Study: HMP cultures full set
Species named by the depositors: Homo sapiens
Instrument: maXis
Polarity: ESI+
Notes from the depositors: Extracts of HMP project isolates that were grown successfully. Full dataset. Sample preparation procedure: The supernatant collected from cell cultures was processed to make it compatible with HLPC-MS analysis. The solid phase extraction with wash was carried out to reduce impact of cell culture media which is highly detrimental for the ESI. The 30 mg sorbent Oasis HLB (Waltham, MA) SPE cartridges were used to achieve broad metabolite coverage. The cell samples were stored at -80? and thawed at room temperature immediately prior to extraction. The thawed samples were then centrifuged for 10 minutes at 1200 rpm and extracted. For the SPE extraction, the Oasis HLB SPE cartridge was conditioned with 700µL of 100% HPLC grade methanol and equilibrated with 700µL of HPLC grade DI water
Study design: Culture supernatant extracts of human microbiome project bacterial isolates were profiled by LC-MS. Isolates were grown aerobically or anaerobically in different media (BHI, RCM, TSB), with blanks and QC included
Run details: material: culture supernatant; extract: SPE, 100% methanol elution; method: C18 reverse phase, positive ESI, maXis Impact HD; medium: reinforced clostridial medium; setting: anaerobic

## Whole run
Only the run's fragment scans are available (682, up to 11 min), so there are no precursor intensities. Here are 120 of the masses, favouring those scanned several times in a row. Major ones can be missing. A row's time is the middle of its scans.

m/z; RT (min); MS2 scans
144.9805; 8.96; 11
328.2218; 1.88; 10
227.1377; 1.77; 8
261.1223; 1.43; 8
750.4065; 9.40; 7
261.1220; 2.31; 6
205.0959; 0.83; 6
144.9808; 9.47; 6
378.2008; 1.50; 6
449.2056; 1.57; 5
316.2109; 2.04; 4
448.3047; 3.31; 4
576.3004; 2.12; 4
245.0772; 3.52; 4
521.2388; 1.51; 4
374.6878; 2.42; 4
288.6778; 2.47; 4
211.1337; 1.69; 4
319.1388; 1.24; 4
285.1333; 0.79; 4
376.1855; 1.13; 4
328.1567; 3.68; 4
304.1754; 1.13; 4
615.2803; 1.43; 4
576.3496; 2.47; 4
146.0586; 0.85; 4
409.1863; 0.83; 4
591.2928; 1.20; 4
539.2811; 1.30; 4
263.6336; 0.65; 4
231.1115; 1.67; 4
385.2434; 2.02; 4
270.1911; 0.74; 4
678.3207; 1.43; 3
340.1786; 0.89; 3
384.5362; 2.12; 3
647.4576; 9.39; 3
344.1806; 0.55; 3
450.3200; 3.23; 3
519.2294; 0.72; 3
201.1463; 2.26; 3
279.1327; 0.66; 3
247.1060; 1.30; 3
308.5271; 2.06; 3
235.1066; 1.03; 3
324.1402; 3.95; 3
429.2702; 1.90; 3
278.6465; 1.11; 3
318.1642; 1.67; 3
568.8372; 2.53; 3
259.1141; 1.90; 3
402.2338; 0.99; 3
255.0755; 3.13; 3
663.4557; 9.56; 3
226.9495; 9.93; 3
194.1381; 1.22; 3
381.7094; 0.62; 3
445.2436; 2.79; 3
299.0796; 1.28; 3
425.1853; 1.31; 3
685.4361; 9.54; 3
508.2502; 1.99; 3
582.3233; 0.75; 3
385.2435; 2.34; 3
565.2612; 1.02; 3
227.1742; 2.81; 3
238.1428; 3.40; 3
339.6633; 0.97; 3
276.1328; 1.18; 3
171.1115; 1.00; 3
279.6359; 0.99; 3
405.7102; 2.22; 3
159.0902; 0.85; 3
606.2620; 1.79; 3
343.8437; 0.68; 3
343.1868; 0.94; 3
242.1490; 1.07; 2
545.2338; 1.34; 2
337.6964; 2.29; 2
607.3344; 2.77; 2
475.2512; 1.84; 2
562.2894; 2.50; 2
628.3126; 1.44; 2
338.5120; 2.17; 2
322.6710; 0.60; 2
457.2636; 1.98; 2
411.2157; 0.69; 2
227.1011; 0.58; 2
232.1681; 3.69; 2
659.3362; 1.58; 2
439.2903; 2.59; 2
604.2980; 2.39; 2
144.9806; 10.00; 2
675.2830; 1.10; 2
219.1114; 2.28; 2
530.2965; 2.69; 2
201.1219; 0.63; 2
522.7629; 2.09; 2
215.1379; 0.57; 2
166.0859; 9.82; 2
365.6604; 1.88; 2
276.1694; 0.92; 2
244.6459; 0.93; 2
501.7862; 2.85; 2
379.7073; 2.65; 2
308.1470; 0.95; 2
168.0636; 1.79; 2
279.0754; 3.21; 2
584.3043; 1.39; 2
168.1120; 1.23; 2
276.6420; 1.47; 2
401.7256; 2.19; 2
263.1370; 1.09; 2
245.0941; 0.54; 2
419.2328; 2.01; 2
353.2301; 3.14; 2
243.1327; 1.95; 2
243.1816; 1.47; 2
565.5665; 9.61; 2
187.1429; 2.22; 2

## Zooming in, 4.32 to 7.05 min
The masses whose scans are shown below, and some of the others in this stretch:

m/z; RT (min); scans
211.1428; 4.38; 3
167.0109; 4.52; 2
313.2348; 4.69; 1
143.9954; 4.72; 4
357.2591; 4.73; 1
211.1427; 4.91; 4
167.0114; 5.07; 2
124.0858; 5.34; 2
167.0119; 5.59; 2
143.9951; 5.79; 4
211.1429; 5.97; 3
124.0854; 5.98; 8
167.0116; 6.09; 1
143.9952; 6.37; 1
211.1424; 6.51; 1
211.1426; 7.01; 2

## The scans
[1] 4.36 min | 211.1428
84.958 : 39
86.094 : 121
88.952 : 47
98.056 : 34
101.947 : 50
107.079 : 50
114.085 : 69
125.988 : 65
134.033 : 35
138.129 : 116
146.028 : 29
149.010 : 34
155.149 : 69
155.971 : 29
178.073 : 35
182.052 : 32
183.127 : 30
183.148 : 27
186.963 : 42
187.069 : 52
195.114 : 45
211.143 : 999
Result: Composition C11H19N2O2+; not identified further. A better scan would help confirm this.

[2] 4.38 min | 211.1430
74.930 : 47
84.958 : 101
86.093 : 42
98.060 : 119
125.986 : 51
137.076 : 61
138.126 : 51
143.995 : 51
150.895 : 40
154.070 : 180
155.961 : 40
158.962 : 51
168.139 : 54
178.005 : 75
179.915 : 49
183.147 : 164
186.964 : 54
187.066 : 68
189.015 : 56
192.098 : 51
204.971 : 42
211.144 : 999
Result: Ion formula probably C11H19N2O2+.

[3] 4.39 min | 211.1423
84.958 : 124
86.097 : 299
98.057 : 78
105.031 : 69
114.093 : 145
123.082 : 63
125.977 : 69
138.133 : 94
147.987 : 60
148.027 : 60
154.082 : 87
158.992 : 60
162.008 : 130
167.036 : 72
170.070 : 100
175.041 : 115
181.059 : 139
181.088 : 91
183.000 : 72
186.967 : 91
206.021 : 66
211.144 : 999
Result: Ion formula probably C11H19N2O2+. A better scan would help confirm this.

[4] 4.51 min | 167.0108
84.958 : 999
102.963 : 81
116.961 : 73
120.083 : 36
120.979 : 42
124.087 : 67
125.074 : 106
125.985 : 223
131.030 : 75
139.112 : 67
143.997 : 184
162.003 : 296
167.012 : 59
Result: Reads as inorganic or metal-containing ion.

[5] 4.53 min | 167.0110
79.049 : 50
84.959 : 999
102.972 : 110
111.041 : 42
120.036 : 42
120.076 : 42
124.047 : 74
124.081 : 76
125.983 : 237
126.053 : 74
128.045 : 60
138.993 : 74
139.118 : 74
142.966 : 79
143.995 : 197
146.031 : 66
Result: Reads as inorganic or metal-containing ion.

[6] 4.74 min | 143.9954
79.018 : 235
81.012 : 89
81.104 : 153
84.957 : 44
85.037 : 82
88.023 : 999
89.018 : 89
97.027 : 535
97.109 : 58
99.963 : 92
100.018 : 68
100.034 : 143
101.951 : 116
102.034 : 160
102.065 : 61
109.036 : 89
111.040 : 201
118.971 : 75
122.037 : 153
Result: Low-mass fragments fit 79.018 C5H3O+.

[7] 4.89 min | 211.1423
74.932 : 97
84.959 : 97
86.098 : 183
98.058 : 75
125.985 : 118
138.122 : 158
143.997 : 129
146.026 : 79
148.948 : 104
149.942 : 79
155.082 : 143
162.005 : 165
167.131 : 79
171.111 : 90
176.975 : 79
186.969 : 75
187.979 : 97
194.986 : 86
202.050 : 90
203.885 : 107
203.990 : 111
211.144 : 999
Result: Composition C11H19N2O2+; not identified further. A better scan would help confirm this.

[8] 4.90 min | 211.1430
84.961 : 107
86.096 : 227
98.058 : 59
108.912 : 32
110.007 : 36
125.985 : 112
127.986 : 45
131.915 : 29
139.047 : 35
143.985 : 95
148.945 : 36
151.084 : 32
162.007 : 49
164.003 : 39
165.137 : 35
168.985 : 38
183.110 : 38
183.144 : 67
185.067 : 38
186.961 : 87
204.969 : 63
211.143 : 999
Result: Composition C11H19N2O2+; not identified further. A better scan would help confirm this.

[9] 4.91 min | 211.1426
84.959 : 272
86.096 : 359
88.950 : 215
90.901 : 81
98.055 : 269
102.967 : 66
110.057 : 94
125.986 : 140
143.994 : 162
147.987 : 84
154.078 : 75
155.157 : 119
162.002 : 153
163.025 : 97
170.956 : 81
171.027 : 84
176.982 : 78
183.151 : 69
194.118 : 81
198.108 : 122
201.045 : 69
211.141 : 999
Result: Low-mass fragments fit 86.096 C5H12N+.

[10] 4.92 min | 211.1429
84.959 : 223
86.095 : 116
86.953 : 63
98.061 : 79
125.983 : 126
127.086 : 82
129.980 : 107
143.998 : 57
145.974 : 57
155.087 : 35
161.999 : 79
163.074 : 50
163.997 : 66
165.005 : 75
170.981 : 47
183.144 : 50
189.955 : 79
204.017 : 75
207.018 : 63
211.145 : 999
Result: Composition C11H19N2O2+; not identified further. A better scan would help confirm this.

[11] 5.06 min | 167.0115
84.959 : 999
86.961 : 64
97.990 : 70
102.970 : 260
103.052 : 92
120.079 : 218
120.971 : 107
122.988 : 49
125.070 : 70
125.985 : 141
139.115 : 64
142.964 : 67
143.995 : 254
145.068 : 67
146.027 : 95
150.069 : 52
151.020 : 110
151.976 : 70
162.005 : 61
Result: Reads as inorganic or metal-containing ion.

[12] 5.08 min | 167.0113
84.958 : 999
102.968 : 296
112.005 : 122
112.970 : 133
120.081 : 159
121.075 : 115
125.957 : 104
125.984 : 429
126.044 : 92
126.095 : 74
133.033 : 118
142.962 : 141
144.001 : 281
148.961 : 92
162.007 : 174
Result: Reads as inorganic or metal-containing ion.

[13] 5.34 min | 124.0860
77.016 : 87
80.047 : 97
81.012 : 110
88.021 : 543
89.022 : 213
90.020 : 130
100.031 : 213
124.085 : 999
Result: Ion formula probably C6H10N3+. A better scan would help confirm this. Some main peaks are unassigned, so the spectrum may be mixed.

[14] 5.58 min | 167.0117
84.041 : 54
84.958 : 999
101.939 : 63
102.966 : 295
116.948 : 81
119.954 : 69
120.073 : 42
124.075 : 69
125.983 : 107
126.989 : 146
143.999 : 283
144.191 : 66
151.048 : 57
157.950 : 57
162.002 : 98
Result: Reads as inorganic or metal-containing ion.

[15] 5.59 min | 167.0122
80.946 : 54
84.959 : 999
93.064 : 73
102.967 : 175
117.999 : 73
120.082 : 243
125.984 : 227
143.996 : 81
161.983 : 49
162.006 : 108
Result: Reads as inorganic or metal-containing ion.

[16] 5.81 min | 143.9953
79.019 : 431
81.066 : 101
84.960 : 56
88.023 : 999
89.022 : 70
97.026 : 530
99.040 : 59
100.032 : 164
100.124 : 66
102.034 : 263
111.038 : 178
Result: Not annotated.

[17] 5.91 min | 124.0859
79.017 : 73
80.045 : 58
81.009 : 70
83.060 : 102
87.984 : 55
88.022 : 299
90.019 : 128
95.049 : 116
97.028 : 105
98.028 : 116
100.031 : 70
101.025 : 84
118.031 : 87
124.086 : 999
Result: Ion formula probably C6H10N3+. A better scan would help confirm this.

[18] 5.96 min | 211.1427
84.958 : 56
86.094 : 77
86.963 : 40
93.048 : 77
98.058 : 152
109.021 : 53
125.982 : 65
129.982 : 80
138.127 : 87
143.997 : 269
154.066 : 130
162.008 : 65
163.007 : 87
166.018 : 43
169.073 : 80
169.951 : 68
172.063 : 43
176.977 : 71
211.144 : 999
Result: Composition C11H19N2O2+; not identified further. A better scan would help confirm this.

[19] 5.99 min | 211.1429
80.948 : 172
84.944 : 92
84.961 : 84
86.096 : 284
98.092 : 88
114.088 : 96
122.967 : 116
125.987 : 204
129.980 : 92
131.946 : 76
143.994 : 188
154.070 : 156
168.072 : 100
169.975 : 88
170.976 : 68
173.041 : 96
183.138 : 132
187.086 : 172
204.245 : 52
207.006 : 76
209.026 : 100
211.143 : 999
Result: Composition C11H19N2O2+; not identified further. A better scan would help confirm this.

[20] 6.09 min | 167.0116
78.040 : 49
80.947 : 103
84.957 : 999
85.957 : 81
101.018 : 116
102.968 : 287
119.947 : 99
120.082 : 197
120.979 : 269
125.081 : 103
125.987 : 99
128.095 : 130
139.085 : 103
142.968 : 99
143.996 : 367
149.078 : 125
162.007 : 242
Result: Reads as inorganic or metal-containing ion.

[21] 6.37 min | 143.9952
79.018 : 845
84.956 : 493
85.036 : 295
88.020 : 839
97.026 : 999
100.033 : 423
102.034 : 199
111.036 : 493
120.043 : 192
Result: Low-mass fragments fit 79.018 C5H3O+.

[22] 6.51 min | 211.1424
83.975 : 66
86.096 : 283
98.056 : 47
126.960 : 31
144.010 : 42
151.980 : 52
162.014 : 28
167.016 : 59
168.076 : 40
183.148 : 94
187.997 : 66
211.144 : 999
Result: Composition C11H19N2O2+; not identified further. A better scan would help confirm this.

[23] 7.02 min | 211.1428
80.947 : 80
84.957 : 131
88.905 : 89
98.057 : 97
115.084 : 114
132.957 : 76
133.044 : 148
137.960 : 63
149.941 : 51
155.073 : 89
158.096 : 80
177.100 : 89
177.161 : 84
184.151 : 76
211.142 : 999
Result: Ion formula probably C11H19N2O2+. A better scan would help confirm this.

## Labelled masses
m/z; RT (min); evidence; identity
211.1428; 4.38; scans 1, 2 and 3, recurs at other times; probably C11H19N2O2+ (perhaps background, or a peak's tail)
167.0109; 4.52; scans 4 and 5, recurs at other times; probably an inorganic or metal-containing ion (perhaps background, or a peak's tail)
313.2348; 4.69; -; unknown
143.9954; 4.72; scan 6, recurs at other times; unknown (perhaps background, or a peak's tail)
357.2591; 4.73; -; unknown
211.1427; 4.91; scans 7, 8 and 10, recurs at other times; probably C11H19N2O2+ (perhaps background, or a peak's tail)
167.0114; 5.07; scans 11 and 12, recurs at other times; probably an inorganic or metal-containing ion (perhaps background, or a peak's tail)
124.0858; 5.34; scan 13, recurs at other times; tentatively C6H10N3+ (the spectrum may be mixed) (perhaps background, or a peak's tail)
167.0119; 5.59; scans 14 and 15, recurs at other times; probably an inorganic or metal-containing ion (perhaps background, or a peak's tail)
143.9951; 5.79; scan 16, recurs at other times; unknown (perhaps background, or a peak's tail)
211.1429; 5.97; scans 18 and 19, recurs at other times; probably C11H19N2O2+ (perhaps background, or a peak's tail)
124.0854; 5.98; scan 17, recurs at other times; tentatively C6H10N3+ (perhaps background, or a peak's tail)
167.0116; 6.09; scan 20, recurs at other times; probably an inorganic or metal-containing ion (perhaps background, or a peak's tail)
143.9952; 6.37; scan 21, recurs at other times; unknown (perhaps background, or a peak's tail)
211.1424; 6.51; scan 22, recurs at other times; probably C11H19N2O2+ (perhaps background, or a peak's tail)
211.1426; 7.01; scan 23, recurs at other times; tentatively C11H19N2O2+ (perhaps background, or a peak's tail)